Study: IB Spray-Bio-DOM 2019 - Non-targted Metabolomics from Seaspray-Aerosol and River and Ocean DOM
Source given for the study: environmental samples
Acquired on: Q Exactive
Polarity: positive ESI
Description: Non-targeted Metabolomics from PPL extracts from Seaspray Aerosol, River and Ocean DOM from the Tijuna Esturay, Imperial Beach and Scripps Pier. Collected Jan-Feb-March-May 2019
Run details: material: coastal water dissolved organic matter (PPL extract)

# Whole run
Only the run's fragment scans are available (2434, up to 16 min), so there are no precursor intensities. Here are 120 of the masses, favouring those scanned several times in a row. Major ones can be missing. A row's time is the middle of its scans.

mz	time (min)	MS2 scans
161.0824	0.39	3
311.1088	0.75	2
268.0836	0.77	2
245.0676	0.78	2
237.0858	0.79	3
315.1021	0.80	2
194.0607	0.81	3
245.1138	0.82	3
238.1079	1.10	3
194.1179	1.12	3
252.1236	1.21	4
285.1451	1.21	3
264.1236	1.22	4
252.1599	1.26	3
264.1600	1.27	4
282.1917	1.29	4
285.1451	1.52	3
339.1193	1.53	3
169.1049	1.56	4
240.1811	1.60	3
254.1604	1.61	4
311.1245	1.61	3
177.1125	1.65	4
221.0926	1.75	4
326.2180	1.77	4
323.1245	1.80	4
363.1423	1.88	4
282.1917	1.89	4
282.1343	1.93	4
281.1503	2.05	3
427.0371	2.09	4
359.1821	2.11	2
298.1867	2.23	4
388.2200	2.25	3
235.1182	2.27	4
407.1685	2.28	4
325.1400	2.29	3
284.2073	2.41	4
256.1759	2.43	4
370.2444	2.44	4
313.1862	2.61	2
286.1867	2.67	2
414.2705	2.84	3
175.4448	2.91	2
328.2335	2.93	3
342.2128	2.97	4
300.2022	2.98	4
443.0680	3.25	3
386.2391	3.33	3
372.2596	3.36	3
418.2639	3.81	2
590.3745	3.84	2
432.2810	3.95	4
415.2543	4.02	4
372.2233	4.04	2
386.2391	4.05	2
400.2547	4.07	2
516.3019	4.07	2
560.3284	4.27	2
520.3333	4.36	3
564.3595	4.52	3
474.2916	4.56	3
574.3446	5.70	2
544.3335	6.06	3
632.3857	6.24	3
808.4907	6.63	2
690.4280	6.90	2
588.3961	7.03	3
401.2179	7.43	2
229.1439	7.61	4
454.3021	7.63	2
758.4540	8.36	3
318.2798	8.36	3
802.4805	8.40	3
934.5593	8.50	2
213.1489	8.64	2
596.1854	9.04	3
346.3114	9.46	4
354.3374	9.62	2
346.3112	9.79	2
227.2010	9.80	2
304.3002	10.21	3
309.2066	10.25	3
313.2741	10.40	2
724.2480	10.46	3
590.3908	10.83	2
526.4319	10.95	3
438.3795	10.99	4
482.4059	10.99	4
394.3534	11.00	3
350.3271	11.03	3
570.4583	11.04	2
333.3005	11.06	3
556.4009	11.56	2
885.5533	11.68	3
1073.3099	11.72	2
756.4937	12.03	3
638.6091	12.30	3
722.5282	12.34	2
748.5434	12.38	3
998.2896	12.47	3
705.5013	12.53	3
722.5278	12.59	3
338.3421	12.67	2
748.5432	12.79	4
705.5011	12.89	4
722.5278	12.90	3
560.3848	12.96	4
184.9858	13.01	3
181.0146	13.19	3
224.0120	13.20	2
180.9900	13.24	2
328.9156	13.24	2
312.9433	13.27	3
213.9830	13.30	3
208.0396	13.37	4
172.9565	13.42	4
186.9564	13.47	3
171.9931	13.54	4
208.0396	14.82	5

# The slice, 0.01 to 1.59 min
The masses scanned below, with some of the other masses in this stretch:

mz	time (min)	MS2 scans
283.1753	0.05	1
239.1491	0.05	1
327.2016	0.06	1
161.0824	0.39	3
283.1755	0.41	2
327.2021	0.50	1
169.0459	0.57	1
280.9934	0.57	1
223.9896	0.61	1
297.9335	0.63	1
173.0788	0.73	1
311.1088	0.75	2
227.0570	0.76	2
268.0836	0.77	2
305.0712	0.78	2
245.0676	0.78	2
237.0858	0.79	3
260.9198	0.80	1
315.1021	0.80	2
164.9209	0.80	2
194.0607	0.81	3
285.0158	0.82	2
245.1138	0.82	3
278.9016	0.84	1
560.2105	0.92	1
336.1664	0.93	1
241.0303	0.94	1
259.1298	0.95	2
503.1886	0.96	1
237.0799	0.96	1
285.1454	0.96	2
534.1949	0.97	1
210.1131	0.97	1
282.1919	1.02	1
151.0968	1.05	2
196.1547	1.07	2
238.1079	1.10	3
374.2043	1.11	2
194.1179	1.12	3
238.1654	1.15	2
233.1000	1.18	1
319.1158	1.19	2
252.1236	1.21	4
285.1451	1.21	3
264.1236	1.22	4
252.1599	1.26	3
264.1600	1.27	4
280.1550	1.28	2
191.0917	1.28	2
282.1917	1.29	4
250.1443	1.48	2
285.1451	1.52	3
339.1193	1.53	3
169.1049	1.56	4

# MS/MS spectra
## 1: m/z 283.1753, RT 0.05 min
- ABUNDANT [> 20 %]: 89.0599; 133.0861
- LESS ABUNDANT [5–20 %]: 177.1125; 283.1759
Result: Level 2: Hexaethylene glycol | C12H26O7 | [M+H]+ | OCCOCCOCCOCCOCCOCCO. Compound class: Organic oxygen compounds / Organooxygen compounds.
Peaks: 89.0599 C4H9O2+ (loss of C8H18O5); 177.1125 C8H17O4+ (loss of C4H10O3); 283.1759 C12H27O7+ precursor

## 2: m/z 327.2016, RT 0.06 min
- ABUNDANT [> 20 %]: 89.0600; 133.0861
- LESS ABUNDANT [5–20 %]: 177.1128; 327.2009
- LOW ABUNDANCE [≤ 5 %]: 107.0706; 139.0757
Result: heptaethylene glycol, OCCOCCOCCOCCOCCOCCOCCO; C14H30O8, [M+H]+. No standard was run. Confidence 0.97. Likely class: Organooxygen compounds.
Peaks: 89.0600 C4H9O2+; 107.0706 C4H11O3+; 177.1128 C8H17O4+ (loss of C6H14O4); 327.2009 C14H31O8+ precursor
Structure candidates for C14H30O8 [M+H]+, most likely first: heptaethylene glycol, OCCOCCOCCOCCOCCOCCOCCO, p=0.97; none of these, p=0.03

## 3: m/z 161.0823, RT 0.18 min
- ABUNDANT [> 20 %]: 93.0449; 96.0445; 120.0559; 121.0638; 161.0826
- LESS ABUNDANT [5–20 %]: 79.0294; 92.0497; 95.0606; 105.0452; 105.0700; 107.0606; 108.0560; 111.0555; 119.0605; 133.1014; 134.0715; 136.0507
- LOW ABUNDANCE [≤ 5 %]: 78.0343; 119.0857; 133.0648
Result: Ion formula C8H9N4+; adduct and structure open. Confidence 0.97.
Peaks: 79.0294 C4H3N2+ (loss of C4H6N2); 92.0497 C6H6N+ (loss of C2H3N3); 93.0449 C5H5N2+ (loss of C3H4N2); 95.0606 C5H7N2+ (loss of C3H2N2); 105.0452 C6H5N2+ (loss of C2H4N2); 107.0606 C6H7N2+ (loss of C2H2N2); 108.0560 C5H6N3+ (loss of C3H3N); 119.0605 C7H7N2+ (loss of CH2N2); 120.0559 C6H6N3+ (loss of C2H3N); 121.0638 C6H7N3+•; 134.0715 C7H8N3+ (loss of HCN); 161.0826 C8H9N4+ precursor

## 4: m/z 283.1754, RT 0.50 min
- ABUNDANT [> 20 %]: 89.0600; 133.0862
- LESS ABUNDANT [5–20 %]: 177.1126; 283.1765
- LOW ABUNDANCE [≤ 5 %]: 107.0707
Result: Hexaethylene glycol, C12H26O7, [M+H]+, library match (level 2). SMILES OCCOCCOCCOCCOCCOCCO. (Organooxygen compounds).
Peaks: 89.0600 C4H9O2+ (loss of C8H18O5); 177.1126 C8H17O4+ (loss of C4H10O3); 283.1765 C12H27O7+ precursor

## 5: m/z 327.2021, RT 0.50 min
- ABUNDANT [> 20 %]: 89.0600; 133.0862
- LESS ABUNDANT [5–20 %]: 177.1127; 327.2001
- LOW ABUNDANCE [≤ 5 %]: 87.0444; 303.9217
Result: heptaethylene glycol, OCCOCCOCCOCCOCCOCCOCCO; C14H30O8, [M+H]+. No standard was run. Confidence 0.98. Likely class: Organooxygen compounds.
Peaks: 89.0600 C4H9O2+; 177.1127 C8H17O4+ (loss of C6H14O4); 327.2001 C14H31O8+ precursor
Structure candidates for C14H30O8 [M+H]+, most likely first: heptaethylene glycol, OCCOCCOCCOCCOCCOCCOCCO, p=0.98; none of these, p=0.02

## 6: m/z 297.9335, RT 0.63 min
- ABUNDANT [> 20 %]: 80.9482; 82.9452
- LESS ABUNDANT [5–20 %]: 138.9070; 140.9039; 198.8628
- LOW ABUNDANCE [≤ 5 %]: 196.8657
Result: Reads as inorganic or metal-containing ion. Confidence 0.80.

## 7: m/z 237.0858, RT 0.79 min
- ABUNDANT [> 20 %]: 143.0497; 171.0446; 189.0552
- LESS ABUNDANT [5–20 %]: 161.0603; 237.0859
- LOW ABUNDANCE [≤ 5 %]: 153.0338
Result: Reads as calcium adduct ion (CaC11H19NS+). Confidence 0.50.

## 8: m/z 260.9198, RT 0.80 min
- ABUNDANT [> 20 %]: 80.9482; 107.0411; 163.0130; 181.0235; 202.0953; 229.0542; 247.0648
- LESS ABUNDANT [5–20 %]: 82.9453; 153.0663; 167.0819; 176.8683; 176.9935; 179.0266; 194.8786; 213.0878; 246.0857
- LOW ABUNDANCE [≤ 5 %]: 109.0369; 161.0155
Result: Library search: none. No confident formula.

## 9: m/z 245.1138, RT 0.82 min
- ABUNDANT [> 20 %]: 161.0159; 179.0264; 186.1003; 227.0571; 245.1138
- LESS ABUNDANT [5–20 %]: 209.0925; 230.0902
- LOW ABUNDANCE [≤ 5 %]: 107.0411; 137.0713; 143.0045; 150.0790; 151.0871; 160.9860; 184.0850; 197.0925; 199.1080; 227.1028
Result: Ion formula C10H17N2O5+; adduct and structure open.

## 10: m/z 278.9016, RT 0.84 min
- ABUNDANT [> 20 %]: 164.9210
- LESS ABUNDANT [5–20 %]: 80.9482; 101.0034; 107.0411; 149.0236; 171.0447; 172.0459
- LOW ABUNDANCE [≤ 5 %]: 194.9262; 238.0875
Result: Reads as inorganic or metal-containing ion. A better scan would help confirm this. Confidence 0.78.

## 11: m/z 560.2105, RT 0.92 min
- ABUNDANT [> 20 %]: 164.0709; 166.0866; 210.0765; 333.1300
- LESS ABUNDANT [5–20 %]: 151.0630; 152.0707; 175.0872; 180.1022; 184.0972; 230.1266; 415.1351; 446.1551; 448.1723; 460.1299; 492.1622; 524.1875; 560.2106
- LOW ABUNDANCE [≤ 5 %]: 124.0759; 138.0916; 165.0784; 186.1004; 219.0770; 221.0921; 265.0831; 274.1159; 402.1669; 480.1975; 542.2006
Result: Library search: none. No confident formula. Fragments with one fitting formula: 166.0866 C9H12NO2+, 152.0707 C8H10NO2+.

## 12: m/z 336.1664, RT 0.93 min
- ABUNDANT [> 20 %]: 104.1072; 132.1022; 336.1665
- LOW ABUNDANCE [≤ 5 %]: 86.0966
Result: Ion formula probably C14H26NO8+. A better scan would help confirm this. Confidence 0.70.
Peaks: 104.1072 C5H14NO+; 132.1022 C6H14NO2+; 336.1665 C14H26NO8+ precursor
Structure candidates for C14H25NO8 [M+H]+, most likely first: CC1(C(=O)O)OC2C(OCCCCCN)OC(CO)C(O)C2O1, p=0.23; none of these, p=0.77

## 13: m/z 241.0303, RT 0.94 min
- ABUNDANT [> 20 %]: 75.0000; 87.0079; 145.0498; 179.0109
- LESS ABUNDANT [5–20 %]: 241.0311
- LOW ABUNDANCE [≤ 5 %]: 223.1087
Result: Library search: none. No confident formula. Fragments with one fitting formula: 145.0498 C6H9O4+, 87.0079 C3H3O3+.

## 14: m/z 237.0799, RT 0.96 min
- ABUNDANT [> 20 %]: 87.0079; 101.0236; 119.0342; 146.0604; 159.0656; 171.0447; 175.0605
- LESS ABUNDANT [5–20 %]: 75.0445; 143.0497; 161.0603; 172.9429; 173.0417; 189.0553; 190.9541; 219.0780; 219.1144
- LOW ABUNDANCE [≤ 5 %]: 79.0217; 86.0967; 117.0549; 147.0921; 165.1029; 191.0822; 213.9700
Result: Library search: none. No confident formula. Fragments with one fitting formula: 159.0656 C7H11O4+, 119.0342 C4H7O4+, 101.0236 C4H5O3+, 87.0079 C3H3O3+, 75.0445 C3H7O2+.

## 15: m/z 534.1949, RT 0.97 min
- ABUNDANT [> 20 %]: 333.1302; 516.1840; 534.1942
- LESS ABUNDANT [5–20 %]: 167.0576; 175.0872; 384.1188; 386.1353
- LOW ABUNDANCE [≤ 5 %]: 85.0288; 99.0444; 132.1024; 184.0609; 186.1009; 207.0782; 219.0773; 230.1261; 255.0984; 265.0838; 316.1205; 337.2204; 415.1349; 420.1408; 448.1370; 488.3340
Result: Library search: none. No confident formula. Neutral losses: H2O to 516.1840. Fragments with one fitting formula: 132.1024 C6H14NO2+, 99.0444 C5H7O2+.

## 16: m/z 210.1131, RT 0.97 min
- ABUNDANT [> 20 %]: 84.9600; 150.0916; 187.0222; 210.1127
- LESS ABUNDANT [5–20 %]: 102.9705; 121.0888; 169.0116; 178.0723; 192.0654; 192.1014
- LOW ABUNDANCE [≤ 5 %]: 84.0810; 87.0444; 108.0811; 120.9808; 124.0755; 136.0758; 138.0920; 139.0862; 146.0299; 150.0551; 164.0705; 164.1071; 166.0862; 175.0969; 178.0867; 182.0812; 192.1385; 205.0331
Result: Ion formula probably C11H16NO3+.

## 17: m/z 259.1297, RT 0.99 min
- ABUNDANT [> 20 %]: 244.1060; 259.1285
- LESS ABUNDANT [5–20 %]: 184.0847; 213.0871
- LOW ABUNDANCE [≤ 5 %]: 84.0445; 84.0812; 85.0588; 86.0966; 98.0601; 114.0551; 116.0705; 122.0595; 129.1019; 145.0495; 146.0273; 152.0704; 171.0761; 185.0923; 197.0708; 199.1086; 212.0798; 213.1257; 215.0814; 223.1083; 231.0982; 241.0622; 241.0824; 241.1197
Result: Ion C11H19N2O5+, likely [M+H]+ of C11H18N2O5; structure open. Confidence 0.92. Likely class: Carboxylic acids and derivatives.
Peaks: 84.0445 C4H6NO+ (loss of C7H13NO4); 84.0812 C5H10N+ (loss of C6H9NO5); 86.0966 C5H12N+ (loss of C6H7NO5); 98.0601 C5H8NO+ (loss of C6H11NO4); 114.0551 C5H8NO2+ (loss of C6H11NO3); 116.0705 C5H10NO2+ (loss of C6H9NO3); 122.0595 C7H8NO+ (loss of C4H11NO4); 129.1019 C6H13N2O+ (loss of C5H6O4); 145.0495 C6H9O4+ (loss of C5H10N2O); 152.0704 C8H10NO2+ (loss of C3H9NO3); 171.0761 C7H11N2O3+ (loss of C4H8O2); 184.0847 C8H12N2O3+•; 185.0923 C8H13N2O3+ (loss of C3H6O2); 199.1086 C9H15N2O3+ (loss of C2H4O2); 212.0798 C9H12N2O4+•; 213.0871 C9H13N2O4+ (loss of C2H6O); 223.1083 C11H15N2O3+ (loss of 2 H2O); 231.0982 C9H15N2O5+ (loss of C2H4); 241.1197 C11H17N2O4+ (loss of H2O); 244.1060 C10H16N2O5+•; 259.1285 C11H19N2O5+ precursor

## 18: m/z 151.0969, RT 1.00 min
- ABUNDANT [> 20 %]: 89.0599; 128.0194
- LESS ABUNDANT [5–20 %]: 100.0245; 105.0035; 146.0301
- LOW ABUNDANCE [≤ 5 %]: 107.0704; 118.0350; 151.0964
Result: [M+H]+ of C6H14O4, probably Triethylene glycol, OCCOCCOCCO. Confidence 0.80. Likely class: Organooxygen compounds.
Peaks: 89.0599 C4H9O2+ (loss of C2H6O2); 151.0964 C6H15O4+ precursor
Structure candidates for C6H14O4 [M+H]+, most likely first: Triethylene glycol, OCCOCCOCCO, p=0.80; none of these, p=0.20

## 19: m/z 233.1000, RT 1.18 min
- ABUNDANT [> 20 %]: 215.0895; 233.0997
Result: Ion formula probably C8H18NaO6+. This ion alone may not settle the call. Confidence 0.87.
Peaks: 215.0895 C8H16NaO5+ (loss of H2O); 233.0997 C8H18NaO6+ precursor

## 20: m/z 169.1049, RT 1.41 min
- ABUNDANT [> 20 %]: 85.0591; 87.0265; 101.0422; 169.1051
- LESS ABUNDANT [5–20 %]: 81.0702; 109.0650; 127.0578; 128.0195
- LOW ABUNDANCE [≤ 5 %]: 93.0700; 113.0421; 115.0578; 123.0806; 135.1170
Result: Ion formula C10H17S+; adduct and structure open. A better scan would help confirm this.

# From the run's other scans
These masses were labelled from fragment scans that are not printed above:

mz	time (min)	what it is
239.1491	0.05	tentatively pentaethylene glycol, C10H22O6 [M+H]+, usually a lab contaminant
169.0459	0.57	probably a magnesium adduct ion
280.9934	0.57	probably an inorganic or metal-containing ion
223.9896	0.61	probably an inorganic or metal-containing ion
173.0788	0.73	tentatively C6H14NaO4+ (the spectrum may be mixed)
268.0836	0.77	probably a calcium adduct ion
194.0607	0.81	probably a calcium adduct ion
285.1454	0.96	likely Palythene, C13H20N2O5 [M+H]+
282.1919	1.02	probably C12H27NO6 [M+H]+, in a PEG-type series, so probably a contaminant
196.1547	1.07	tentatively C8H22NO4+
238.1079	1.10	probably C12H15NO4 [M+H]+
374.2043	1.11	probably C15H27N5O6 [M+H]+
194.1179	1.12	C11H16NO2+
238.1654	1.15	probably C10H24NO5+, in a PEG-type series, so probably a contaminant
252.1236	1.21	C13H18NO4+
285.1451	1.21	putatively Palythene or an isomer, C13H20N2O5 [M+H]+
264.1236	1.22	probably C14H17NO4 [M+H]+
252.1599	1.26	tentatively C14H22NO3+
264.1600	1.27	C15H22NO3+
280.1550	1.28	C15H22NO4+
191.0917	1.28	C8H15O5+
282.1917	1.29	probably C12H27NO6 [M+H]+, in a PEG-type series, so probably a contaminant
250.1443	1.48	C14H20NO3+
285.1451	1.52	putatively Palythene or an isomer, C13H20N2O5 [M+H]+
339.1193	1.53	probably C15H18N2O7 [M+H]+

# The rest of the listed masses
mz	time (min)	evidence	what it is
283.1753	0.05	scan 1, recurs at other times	putatively Hexaethylene glycol, C12H26O7 [M+H]+, usually a lab contaminant (perhaps background, or a peak's tail)
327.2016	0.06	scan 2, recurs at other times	heptaethylene glycol, C14H30O8 [M+H]+, usually a lab contaminant (perhaps background, or a peak's tail)
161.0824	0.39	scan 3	C8H9N4+
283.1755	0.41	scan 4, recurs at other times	putatively Hexaethylene glycol, C12H26O7 [M+H]+, usually a lab contaminant (perhaps background, or a peak's tail)
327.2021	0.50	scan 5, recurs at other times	heptaethylene glycol, C14H30O8 [M+H]+, usually a lab contaminant (perhaps background, or a peak's tail)
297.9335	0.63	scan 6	probably an inorganic or metal-containing ion
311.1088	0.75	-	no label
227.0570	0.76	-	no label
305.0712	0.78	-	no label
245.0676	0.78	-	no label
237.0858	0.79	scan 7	probably a calcium adduct ion
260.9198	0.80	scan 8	no label
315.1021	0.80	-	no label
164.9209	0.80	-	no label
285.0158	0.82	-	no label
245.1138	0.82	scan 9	probably C10H17N2O5+
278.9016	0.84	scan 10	probably an inorganic or metal-containing ion
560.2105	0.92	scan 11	no label
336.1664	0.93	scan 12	tentatively C14H26NO8+
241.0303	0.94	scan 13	no label
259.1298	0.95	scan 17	probably C11H18N2O5 [M+H]+
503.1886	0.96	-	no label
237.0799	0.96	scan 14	no label
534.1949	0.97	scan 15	no label
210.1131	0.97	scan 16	tentatively C11H16NO3+
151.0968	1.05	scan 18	likely Triethylene glycol, C6H14O4 [M+H]+, usually a lab contaminant
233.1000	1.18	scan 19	tentatively C8H18NaO6+
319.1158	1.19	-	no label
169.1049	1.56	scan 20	probably C10H17S+